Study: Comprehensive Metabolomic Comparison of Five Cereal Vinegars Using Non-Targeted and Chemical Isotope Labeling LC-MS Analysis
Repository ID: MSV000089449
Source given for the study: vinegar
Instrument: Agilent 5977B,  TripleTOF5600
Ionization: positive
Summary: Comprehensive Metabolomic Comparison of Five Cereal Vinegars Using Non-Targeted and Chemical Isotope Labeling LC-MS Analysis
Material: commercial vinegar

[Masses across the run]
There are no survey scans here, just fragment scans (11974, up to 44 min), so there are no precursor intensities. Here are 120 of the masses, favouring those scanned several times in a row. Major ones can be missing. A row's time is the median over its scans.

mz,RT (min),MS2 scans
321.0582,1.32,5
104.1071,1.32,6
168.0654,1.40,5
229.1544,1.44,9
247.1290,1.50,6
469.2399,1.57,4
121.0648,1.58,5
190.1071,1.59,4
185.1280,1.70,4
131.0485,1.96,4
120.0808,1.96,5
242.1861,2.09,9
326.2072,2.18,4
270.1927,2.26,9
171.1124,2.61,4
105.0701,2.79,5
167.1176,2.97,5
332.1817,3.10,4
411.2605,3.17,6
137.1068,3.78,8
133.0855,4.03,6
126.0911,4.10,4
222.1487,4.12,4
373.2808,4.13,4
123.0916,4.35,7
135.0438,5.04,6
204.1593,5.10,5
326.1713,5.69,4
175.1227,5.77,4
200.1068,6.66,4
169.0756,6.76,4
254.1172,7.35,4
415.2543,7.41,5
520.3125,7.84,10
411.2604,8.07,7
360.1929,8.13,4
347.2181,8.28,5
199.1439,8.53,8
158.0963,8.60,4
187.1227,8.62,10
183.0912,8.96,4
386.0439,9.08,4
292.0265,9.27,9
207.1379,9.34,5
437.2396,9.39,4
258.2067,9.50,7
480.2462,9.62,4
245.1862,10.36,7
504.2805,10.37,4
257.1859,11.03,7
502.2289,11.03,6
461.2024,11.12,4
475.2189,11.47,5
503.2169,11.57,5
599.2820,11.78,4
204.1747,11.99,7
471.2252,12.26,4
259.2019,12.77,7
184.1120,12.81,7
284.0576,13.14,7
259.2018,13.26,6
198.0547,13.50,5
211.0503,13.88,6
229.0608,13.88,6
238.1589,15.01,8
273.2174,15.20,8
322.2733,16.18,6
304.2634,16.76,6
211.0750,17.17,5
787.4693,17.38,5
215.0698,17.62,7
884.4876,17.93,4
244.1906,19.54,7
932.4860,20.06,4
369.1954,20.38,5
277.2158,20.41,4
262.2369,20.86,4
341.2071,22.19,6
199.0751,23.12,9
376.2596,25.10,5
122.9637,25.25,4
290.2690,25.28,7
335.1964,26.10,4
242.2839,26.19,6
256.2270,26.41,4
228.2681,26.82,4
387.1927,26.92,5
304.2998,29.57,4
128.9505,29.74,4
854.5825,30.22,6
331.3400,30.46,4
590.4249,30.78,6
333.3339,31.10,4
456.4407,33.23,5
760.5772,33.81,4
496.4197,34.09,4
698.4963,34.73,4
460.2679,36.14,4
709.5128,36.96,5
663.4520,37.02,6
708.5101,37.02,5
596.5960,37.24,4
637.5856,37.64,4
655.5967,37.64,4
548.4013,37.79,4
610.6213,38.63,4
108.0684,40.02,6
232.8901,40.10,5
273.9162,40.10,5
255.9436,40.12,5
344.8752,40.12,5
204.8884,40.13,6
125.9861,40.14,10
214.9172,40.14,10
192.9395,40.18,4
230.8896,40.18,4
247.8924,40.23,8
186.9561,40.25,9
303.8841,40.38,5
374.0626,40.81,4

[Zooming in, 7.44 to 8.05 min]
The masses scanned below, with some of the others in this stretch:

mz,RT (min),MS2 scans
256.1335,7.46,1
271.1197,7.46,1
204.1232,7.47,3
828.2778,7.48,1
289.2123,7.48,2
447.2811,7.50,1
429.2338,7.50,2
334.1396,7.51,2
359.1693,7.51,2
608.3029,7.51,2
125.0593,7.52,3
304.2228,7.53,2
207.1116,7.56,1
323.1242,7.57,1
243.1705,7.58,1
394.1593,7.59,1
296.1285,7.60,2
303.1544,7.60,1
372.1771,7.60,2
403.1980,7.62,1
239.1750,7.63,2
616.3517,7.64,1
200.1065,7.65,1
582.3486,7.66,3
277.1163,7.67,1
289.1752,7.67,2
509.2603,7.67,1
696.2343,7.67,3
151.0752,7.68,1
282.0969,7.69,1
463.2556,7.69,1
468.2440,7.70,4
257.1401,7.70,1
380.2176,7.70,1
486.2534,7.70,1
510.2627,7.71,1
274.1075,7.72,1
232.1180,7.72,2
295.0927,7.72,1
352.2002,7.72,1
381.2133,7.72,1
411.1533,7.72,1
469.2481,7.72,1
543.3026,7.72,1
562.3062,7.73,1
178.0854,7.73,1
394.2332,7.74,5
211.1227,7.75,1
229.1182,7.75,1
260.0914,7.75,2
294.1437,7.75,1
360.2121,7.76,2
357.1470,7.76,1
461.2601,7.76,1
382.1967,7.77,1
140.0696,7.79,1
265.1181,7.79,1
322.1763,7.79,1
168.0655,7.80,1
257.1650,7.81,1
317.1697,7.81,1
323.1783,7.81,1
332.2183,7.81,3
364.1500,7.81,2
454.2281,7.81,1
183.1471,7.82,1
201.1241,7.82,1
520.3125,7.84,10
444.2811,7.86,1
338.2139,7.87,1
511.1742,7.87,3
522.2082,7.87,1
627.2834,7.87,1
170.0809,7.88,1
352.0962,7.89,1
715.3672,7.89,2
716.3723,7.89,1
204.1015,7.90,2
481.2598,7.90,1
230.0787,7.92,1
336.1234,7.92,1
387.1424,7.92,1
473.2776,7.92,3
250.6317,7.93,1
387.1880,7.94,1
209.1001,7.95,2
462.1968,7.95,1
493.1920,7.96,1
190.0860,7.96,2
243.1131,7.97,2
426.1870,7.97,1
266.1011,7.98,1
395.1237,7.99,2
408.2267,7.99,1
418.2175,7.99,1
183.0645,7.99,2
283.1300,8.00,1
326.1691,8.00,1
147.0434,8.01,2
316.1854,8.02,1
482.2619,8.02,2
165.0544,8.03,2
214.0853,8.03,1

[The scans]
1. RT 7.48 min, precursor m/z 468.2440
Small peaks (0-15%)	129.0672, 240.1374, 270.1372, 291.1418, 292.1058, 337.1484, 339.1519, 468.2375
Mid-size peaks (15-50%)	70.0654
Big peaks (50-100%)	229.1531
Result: C21H34N5O7+; most likely C21H33N5O7 as [M+H]+. No structure assigned. A better scan would help confirm this.
Ranked candidates for C21H33N5O7 [M+H]+: CCC(C)C(NC(=O)C1CCC(=O)N1)C(=O)N1CCCC1C(=O)NC(CCC(N)=O)C(=O)O (in silico), p=0.10 | CC(C)CC(NC(=O)C1CCC(=O)N1)C(=O)N1CCCC1C(=O)NC(CCC(N)=O)C(=O)O (in silico), p=0.04 | none of these, p=0.86
Annotated peaks: 70.0654: C4H8N+ | 129.0672: C5H9N2O2+ | 270.1372: C16H18N2O2+• | 339.1519: C14H21N5O5+•

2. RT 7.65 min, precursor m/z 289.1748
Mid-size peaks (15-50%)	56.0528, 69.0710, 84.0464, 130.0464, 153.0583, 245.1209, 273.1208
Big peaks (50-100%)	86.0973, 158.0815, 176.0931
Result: C13H25N2O5+; most likely C13H24N2O5 as [M+H]+. No structure assigned.
Ranked candidates for C13H24N2O5 [M+H]+: CCOC(=O)CCC(NC(=O)C(N)CC(C)C)C(=O)O (in silico), p=0.11 | none of these, p=0.89
Annotated peaks: 69.0710: C5H9+ | 86.0973: C5H12N+ | 153.0583: C11H7N+• | 158.0815: C7H12NO3+ | 176.0931: C7H14NO4+

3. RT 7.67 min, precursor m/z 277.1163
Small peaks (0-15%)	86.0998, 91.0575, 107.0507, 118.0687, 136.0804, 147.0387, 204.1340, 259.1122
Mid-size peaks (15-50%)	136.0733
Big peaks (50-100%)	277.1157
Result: No confident formula. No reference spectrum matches.

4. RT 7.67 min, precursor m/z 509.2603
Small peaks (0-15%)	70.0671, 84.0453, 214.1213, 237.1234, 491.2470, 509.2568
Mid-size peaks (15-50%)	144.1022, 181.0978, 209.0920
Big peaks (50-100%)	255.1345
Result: The ion at 255.1345 would be the monomer if this is a proton-bound dimer. Fragments with one fitting formula: 84.0453 C4H6NO+. Ranked ion formulas (unconfirmed): C24H37N4O8+ 0.13; C29H37N2O6+ 0.10. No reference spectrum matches.

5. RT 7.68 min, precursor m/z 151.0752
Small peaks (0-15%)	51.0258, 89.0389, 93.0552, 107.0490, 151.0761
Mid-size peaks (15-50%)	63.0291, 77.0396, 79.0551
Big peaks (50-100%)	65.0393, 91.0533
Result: Ion formula C9H11O2+; adduct and structure open.
Annotated peaks: 65.0393: C5H5+ | 77.0396: C6H5+ | 79.0551: C6H7+ | 89.0389: C7H5+ | 91.0533: C7H7+ | 107.0490: C7H7O+ | 151.0761: C9H11O2+ (precursor)

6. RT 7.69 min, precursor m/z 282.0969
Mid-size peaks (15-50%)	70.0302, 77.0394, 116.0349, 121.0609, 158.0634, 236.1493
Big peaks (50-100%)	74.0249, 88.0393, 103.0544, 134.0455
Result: C13H16NO6+; most likely C13H15NO6 as [M+H]+. No structure assigned.
Ranked candidates for C13H15NO6 [M+H]+: O=C(O)CC(NC(=O)C(O)Cc1ccccc1)C(=O)O (in silico), p=0.11 | 2-[3-(2-hydroxyphenyl)propanoylamino]butanedioic acid, O=C(O)CC(NC(=O)CCc1ccccc1O)C(=O)O, p=0.03 | O=C(O)CC(NC(=O)CCc1ccc(O)cc1)C(=O)O (in silico), p=0.03 | none of these, p=0.83
Annotated peaks: 74.0249: C2H4NO2+ | 77.0394: C6H5+ | 88.0393: C3H6NO2+ | 103.0544: C8H7+ | 116.0349: C4H6NO3+ | 134.0455: C4H8NO4+

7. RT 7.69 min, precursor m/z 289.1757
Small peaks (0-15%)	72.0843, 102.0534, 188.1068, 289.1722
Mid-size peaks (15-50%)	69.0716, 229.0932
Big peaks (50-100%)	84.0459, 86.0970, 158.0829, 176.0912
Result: C13H25N2O5+; most likely C13H24N2O5 as [M+H]+. No structure assigned. Class: Carboxylic acids and derivatives. A better scan would help confirm this.
Annotated peaks: 86.0970: C5H12N+ | 176.0912: C7H14NO4+ | 188.1068: C12H14NO+ | 229.0932: C10H15NO5+•

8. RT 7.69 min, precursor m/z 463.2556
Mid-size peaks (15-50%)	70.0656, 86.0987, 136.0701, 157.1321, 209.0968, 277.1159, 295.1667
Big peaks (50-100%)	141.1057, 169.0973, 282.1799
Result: Fragments with one fitting formula: 70.0656 C4H8N+. No confident formula. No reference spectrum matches.

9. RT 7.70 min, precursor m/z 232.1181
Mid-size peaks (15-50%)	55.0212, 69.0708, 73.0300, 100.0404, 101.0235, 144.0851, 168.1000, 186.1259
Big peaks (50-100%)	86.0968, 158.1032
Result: Fragments with one fitting formula: 101.0235 C4H5O3+, 100.0404 C4H6NO2+, 86.0968 C5H12N+, 69.0708 C5H9+. No confident formula. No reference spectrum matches.

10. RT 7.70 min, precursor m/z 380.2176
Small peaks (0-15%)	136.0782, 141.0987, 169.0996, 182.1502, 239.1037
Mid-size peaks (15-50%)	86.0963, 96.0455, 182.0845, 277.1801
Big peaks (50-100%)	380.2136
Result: Fragments with one fitting formula: 96.0455 C5H6NO+, 86.0963 C5H12N+. No confident formula. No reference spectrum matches.

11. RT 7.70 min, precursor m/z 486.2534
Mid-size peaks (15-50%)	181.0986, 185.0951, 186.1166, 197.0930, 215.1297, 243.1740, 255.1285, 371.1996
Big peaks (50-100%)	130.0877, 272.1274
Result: No confident formula. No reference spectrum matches.

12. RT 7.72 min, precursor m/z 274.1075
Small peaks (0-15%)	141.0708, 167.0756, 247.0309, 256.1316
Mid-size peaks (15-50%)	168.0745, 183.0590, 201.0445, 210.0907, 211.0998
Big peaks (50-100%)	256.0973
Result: C15H16NO4+; most likely C15H15NO4 as [M+H]+. No structure assigned.
Annotated peaks: 141.0708: C11H9+ | 210.0907: C14H12NO+ | 211.0998: C14H13NO+• | 256.0973: C15H14NO3+

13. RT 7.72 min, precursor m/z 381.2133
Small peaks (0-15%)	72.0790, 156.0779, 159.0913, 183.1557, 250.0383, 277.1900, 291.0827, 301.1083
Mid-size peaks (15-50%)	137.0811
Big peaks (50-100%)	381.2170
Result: Fragments with one fitting formula: 159.0913 C10H11N2+. No confident formula. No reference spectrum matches.

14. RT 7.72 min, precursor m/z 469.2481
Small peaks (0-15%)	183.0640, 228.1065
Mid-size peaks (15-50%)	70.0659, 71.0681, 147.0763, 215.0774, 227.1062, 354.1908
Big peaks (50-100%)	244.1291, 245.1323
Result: C21H34N5O7+; most likely C21H33N5O7 as [M+H]+. No structure assigned. What was isolated is the M+1 isotope of that ion.

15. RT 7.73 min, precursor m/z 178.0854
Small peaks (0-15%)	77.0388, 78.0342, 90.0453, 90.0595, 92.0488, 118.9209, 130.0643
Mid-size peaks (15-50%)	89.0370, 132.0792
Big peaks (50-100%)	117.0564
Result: C10H12NO2+; most likely C10H11NO2 as [M+H]+. No structure assigned.
Ranked candidates for C10H11NO2 [M+H]+: 5,6,7,8-tetrahydroquinoline-8-carboxylic acid, O=C(O)C1CCCc2cccnc21, p=0.15 | none of these, p=0.85
Annotated peaks: 77.0388: C6H5+ | 78.0342: C5H4N+ | 92.0488: C6H6N+ | 117.0564: C8H7N+• | 130.0643: C9H8N+

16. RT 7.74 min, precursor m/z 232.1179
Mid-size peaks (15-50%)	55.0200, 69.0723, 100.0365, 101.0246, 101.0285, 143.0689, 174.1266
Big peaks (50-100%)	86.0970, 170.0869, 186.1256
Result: C10H18NO5+; most likely C10H17NO5 as [M+H]+. No structure assigned.

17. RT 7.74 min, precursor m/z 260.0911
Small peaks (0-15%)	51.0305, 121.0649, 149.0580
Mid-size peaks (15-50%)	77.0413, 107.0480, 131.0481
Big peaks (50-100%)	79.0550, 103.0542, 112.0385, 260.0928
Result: Neutral losses: C5H7NO3 to 131.0481. Fragments with one fitting formula: 103.0542 C8H7+, 79.0550 C6H7+. No confident formula. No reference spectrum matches.

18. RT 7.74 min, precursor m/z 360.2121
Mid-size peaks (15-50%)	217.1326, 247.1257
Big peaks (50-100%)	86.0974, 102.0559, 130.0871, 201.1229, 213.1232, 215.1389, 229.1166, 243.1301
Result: C16H30N3O6+; most likely C16H29N3O6 as [M+H]+. No structure assigned.
Ranked candidates for C16H29N3O6 [M+H]+: Leu-Glu-Val, CC(C)CC(N)C(=O)NC(CCC(=O)O)C(=O)NC(C(=O)O)C(C)C, p=0.13 | Ile-Glu-Val, CCC(C)C(N)C(=O)NC(CCC(=O)O)C(=O)NC(C(=O)O)C(C)C, p=0.11 | Glu-Val-Leu, CC(C)CC(NC(=O)C(NC(=O)C(N)CCC(=O)O)C(C)C)C(=O)O, p=0.06 | Val-Glu-Ile, CCC(C)C(NC(=O)C(CCC(=O)O)NC(=O)C(N)C(C)C)C(=O)O, p=0.05 | none of these, p=0.65
Annotated peaks: 86.0974: C5H12N+ | 102.0559: C4H8NO2+ | 130.0871: C6H12NO2+ | 201.1229: C9H17N2O3+ | 213.1232: C10H17N2O3+ | 215.1389: C10H19N2O3+ | 217.1326: C13H17N2O+

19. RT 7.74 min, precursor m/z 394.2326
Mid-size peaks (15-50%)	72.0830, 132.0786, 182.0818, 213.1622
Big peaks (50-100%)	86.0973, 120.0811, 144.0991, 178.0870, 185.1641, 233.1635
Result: Tentative composition C20H32N3O5+.
Ranked candidates for C20H31N3O5 [M+H]+: Ile-Val-Tyr, CCC(C)C(N)C(=O)NC(C(=O)NC(Cc1ccc(O)cc1)C(=O)O)C(C)C, p=0.13 | Leu-Val-Tyr, CC(C)CC(N)C(=O)NC(C(=O)NC(Cc1ccc(O)cc1)C(=O)O)C(C)C, p=0.12 | Val-Ile-Tyr, CCC(C)C(NC(=O)C(N)C(C)C)C(=O)NC(Cc1ccc(O)cc1)C(=O)O, p=0.10 | Val-Leu-Tyr, CC(C)CC(NC(=O)C(N)C(C)C)C(=O)NC(Cc1ccc(O)cc1)C(=O)O, p=0.07 | none of these, p=0.58
Annotated peaks: 86.0973: C5H12N+ | 120.0811: C8H10N+ | 178.0870: C10H12NO2+ | 182.0818: C9H12NO3+ | 185.1641: C10H21N2O+ | 233.1635: C14H21N2O+

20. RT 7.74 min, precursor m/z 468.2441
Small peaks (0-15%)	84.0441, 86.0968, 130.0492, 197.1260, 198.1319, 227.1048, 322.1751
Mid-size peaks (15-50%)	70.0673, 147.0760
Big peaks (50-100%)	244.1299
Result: C21H34N5O7+; most likely C21H33N5O7 as [M+H]+. No structure assigned. Class: Polypeptides.
Ranked candidates for C21H33N5O7 [M+H]+: CCC(C)C(NC(=O)C1CCC(=O)N1)C(=O)N1CCCC1C(=O)NC(CCC(N)=O)C(=O)O (in silico), p=0.13 | CC(C)CC(NC(=O)C1CCC(=O)N1)C(=O)N1CCCC1C(=O)NC(CCC(N)=O)C(=O)O (in silico), p=0.05 | none of these, p=0.82
Annotated peaks: 84.0441: C4H6NO+ | 130.0492: C5H8NO3+ | 147.0760: C5H11N2O3+ | 197.1260: C5H17N4O4+ | 244.1299: C10H18N3O4+

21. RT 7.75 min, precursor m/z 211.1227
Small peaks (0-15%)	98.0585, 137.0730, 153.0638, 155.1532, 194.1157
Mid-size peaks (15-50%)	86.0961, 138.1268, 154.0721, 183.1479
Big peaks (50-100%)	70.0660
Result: Tentative composition C14H15N2+.

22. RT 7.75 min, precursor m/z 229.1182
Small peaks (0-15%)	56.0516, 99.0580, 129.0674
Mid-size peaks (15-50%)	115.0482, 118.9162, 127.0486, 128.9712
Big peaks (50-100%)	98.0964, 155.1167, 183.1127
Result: Ion formula C10H17N2O4+; adduct and structure open.

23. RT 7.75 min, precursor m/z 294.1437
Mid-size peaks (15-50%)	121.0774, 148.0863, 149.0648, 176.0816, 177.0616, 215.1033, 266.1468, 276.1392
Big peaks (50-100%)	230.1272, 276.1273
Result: Neutral losses: CH2O2 + H2O to 230.1272, C6H10O4 to 148.0863. No confident formula. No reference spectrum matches.

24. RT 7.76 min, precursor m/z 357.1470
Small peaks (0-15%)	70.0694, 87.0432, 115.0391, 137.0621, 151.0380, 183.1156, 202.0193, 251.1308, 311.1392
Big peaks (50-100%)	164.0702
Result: Fragments with one fitting formula: 115.0391 C5H7O3+, 87.0432 C4H7O2+. No confident formula. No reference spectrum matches.

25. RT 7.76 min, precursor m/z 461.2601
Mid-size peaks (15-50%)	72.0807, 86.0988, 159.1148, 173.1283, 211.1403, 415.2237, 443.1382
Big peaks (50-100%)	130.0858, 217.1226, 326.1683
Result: Fragments with one fitting formula: 72.0807 C4H10N+. Ranked ion formulas (unconfirmed): C20H37N4O8+ 0.08. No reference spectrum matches.

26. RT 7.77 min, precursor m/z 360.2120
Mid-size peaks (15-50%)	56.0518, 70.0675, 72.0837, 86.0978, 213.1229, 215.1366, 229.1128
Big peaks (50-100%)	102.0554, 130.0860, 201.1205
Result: Tentative composition C16H30N3O6+.

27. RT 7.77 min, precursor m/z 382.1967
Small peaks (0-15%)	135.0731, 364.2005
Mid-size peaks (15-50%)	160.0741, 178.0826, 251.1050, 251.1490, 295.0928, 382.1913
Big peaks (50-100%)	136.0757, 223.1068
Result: C18H28N3O6+; most likely C18H27N3O6 as [M+H]+. No structure assigned.
Ranked candidates for C18H27N3O6 [M+H]+: Ser-Tyr-Leu, CC(C)CC(NC(=O)C(Cc1ccc(O)cc1)NC(=O)C(N)CO)C(=O)O, p=0.15 | Tyr-Ser-Leu, CC(C)CC(NC(=O)C(CO)NC(=O)C(N)Cc1ccc(O)cc1)C(=O)O, p=0.14 | Ser-Tyr-Ile, CCC(C)C(NC(=O)C(Cc1ccc(O)cc1)NC(=O)C(N)CO)C(=O)O, p=0.10 | Tyr-Ser-Ile, CCC(C)C(NC(=O)C(CO)NC(=O)C(N)Cc1ccc(O)cc1)C(=O)O, p=0.07 | none of these, p=0.54
Annotated peaks: 136.0757: C8H10NO+ | 178.0826: C5H12N3O4+ | 223.1068: C11H15N2O3+ | 251.1050: C15H13N3O+• | 251.1490: C11H23O6+ | 295.0928: C13H15N2O6+

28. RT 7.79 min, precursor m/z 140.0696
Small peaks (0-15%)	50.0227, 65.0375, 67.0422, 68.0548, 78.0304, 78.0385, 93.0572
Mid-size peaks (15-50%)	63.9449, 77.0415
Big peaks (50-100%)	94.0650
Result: Tentative composition C7H10NO2+.
Annotated peaks: 94.0650: C6H8N+

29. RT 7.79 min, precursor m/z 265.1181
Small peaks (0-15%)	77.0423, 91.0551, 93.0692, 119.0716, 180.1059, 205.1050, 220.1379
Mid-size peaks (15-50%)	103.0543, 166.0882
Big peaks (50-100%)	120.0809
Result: Tentative composition C13H17N2O4+. The call may need more than this one scan.
Annotated peaks: 91.0551: C7H7+ | 93.0692: C7H9+ | 103.0543: C8H7+ | 119.0716: C5H11O3+ | 120.0809: C8H10N+

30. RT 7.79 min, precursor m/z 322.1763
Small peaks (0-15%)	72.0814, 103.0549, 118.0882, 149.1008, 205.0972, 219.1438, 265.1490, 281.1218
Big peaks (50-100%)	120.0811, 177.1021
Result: [M+H]+ of C16H23N3O4; probably Gly-Phe-Val, CC(C)C(NC(=O)C(Cc1ccccc1)NC(=O)CN)C(=O)O or a near isomer.
Annotated peaks: 72.0814: C4H10N+ | 103.0549: C8H7+ | 120.0811: C8H10N+ | 177.1021: C10H13N2O+

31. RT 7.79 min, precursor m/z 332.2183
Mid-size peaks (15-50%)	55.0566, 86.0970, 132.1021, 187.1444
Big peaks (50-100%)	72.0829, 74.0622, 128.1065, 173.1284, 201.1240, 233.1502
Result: Ion formula C15H30N3O5+; adduct and structure open.
Annotated peaks: 86.0970: C5H12N+ | 128.1065: C7H14NO+ | 132.1021: C6H14NO2+ | 173.1284: C8H17N2O2+ | 187.1444: C9H19N2O2+ | 201.1240: C9H17N2O3+ | 233.1502: C10H21N2O4+

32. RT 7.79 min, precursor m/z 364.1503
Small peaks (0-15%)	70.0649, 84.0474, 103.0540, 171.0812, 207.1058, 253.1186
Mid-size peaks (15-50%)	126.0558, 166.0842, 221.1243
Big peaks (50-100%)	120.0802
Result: Ion formula C17H22N3O6+; adduct and structure open.
Annotated peaks: 70.0649: C4H8N+ | 103.0540: C8H7+ | 120.0802: C8H10N+ | 126.0558: C6H8NO2+ | 171.0812: C12H11O+ | 253.1186: C12H17N2O4+

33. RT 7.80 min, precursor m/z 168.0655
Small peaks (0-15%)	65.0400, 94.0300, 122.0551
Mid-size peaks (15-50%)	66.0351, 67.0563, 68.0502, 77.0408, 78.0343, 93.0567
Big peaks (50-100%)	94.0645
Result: Ion formula C8H10NO3+; adduct and structure open.
Annotated peaks: 66.0351: C4H4N+ | 68.0502: C4H6N+ | 78.0343: C5H4N+ | 93.0567: C6H7N+• | 94.0300: C5H4NO+ | 94.0645: C6H8N+

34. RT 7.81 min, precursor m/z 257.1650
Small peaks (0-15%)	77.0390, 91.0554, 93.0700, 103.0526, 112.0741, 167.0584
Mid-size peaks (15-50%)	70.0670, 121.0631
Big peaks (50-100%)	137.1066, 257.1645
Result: Fragments with one fitting formula: 93.0700 C7H9+, 91.0554 C7H7+, 77.0390 C6H5+. No confident formula. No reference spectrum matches.

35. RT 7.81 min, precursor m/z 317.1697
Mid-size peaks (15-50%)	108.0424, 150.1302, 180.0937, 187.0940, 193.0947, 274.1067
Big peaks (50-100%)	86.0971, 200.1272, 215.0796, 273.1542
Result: Fragments with one fitting formula: 86.0971 C5H12N+. No confident formula. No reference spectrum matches.

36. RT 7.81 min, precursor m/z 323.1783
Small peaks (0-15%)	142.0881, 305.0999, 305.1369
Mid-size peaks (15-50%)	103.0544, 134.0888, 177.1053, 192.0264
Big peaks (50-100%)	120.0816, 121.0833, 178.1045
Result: Tentative composition C16H24N3O4+. What was isolated is the M+1 isotope of that ion.

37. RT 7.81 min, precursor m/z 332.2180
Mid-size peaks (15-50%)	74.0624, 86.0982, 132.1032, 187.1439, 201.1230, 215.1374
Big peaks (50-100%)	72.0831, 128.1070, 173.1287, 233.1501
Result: Ion formula C15H30N3O5+; adduct and structure open. Class: Polypeptides.
Annotated peaks: 128.1070: C7H14NO+ | 132.1032: C6H14NO2+ | 173.1287: C8H17N2O2+ | 187.1439: C9H19N2O2+ | 201.1230: C9H17N2O3+ | 233.1501: C10H21N2O4+

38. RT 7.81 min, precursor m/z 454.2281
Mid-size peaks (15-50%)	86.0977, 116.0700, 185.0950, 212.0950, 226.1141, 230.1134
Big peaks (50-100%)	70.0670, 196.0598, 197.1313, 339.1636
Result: Fragments with one fitting formula: 116.0700 C5H10NO2+, 86.0977 C5H12N+. No confident formula. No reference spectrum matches.

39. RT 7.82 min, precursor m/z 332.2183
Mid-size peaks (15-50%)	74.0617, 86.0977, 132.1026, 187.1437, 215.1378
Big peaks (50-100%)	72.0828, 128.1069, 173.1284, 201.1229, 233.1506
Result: Ion formula C15H30N3O5+; adduct and structure open.
Annotated peaks: 86.0977: C5H12N+ | 128.1069: C7H14NO+ | 132.1026: C6H14NO2+ | 173.1284: C8H17N2O2+ | 187.1437: C9H19N2O2+ | 201.1229: C9H17N2O3+ | 215.1378: C10H19N2O3+ | 233.1506: C10H21N2O4+

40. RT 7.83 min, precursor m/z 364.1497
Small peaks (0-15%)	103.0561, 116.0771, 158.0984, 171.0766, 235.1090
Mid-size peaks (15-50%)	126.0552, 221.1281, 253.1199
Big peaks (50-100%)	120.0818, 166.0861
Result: Ion formula C17H22N3O6+; adduct and structure open.
Annotated peaks: 120.0818: C8H10N+ | 126.0552: C6H8NO2+ | 166.0861: C9H12NO2+ | 171.0766: C7H11N2O3+ | 221.1281: C12H17N2O2+ | 235.1090: C12H15N2O3+ | 253.1199: C12H17N2O4+

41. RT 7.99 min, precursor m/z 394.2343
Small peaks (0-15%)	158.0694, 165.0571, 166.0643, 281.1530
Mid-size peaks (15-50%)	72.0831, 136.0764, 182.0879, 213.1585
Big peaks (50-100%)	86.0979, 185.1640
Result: C20H32N3O5+; most likely C20H31N3O5 as [M+H]+. No structure assigned.
Ranked candidates for C20H31N3O5 [M+H]+: Ile-Val-Tyr, CCC(C)C(N)C(=O)NC(C(=O)NC(Cc1ccc(O)cc1)C(=O)O)C(C)C, p=0.06 | Val-Ile-Tyr, CCC(C)C(NC(=O)C(N)C(C)C)C(=O)NC(Cc1ccc(O)cc1)C(=O)O, p=0.05 | none of these, p=0.89
Annotated peaks: 136.0764: C8H10NO+ | 165.0571: C12H7N+• | 166.0643: C12H8N+ | 185.1640: C10H21N2O+ | 281.1530: C19H21O2+

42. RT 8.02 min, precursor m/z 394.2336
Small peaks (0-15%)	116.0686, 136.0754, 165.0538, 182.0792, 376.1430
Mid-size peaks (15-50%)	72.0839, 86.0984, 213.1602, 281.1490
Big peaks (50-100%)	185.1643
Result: [M+H]+ of C20H31N3O5; a weak lead is Leu-Val-Tyr, CC(C)CC(N)C(=O)NC(C(=O)NC(Cc1ccc(O)cc1)C(=O)O)C(C)C or something close to it.
Ranked candidates for C20H31N3O5 [M+H]+: Leu-Val-Tyr, CC(C)CC(N)C(=O)NC(C(=O)NC(Cc1ccc(O)cc1)C(=O)O)C(C)C, p=0.41 | Ile-Val-Tyr, CCC(C)C(N)C(=O)NC(C(=O)NC(Cc1ccc(O)cc1)C(=O)O)C(C)C, p=0.12 | none of these, p=0.47
Annotated peaks: 136.0754: C8H10NO+ | 185.1643: C10H21N2O+ | 213.1602: C11H21N2O2+ | 281.1490: C14H21N2O4+

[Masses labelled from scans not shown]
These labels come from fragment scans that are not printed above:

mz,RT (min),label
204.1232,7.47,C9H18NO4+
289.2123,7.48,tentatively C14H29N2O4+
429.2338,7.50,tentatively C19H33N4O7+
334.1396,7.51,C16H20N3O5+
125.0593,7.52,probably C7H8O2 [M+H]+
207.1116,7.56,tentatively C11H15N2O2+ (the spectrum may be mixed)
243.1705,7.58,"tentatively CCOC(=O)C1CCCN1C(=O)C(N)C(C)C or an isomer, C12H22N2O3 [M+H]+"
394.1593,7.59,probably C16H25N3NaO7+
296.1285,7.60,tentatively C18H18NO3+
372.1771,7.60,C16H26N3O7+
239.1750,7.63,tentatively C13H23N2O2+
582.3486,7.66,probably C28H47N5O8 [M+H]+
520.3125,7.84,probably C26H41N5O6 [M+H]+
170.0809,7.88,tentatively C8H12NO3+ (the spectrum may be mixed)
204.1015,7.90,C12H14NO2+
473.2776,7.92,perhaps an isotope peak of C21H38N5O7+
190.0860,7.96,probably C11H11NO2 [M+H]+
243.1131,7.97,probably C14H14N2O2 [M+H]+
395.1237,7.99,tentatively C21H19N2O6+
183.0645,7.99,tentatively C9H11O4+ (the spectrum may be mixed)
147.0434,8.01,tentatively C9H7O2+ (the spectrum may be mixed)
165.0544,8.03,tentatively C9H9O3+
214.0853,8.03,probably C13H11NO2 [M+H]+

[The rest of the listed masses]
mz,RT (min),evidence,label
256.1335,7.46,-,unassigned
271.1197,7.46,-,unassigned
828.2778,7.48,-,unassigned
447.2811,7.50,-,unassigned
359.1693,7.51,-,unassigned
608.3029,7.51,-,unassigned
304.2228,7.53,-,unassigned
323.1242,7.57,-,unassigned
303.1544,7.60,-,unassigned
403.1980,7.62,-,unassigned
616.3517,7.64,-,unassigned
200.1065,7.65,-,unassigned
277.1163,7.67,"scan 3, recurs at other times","unassigned (perhaps background, or a peak's tail)"
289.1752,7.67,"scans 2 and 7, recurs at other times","probably C13H24N2O5 [M+H]+ (perhaps background, or a peak's tail)"
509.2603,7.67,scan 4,unassigned
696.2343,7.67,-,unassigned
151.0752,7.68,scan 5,C9H11O2+
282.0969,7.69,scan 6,probably C13H15NO6 [M+H]+
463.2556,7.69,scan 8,unassigned
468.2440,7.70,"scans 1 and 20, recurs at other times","probably C21H33N5O7 [M+H]+ (perhaps background, or a peak's tail)"
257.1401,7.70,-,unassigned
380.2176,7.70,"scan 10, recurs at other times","unassigned (perhaps background, or a peak's tail)"
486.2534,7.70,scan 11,unassigned
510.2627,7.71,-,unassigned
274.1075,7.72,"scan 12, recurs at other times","probably C15H15NO4 [M+H]+ (perhaps background, or a peak's tail)"
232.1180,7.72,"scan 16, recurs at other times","probably C10H17NO5 [M+H]+ (perhaps background, or a peak's tail)"
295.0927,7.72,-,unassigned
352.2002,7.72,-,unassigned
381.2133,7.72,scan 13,unassigned
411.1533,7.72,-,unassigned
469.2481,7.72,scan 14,perhaps an isotope peak of C21H34N5O7+
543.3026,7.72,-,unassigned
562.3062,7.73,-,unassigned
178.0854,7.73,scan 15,probably C10H11NO2 [M+H]+
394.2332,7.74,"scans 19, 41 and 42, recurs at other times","tentatively Leu-Val-Tyr or an isomer, C20H31N3O5 [M+H]+ (perhaps background, or a peak's tail)"
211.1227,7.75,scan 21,tentatively C14H15N2+
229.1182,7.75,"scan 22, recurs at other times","probably C10H17N2O4+ (perhaps background, or a peak's tail)"
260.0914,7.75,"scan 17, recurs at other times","unassigned (perhaps background, or a peak's tail)"
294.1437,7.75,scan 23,unassigned
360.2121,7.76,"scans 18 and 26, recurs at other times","probably C16H29N3O6 [M+H]+ (perhaps background, or a peak's tail)"
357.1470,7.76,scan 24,unassigned
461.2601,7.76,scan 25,unassigned
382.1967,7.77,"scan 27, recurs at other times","probably C18H27N3O6 [M+H]+ (perhaps background, or a peak's tail)"
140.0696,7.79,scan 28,tentatively C7H10NO2+
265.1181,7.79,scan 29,tentatively C13H17N2O4+
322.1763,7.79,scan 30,"likely Gly-Phe-Val or an isomer, C16H23N3O4 [M+H]+"
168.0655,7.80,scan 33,C8H10NO3+
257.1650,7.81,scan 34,unassigned
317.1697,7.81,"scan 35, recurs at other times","unassigned (perhaps background, or a peak's tail)"
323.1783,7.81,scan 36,perhaps an isotope peak of C16H24N3O4+
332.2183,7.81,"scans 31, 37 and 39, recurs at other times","C15H30N3O5+ (perhaps background, or a peak's tail)"
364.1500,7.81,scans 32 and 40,C17H22N3O6+
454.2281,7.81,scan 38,unassigned
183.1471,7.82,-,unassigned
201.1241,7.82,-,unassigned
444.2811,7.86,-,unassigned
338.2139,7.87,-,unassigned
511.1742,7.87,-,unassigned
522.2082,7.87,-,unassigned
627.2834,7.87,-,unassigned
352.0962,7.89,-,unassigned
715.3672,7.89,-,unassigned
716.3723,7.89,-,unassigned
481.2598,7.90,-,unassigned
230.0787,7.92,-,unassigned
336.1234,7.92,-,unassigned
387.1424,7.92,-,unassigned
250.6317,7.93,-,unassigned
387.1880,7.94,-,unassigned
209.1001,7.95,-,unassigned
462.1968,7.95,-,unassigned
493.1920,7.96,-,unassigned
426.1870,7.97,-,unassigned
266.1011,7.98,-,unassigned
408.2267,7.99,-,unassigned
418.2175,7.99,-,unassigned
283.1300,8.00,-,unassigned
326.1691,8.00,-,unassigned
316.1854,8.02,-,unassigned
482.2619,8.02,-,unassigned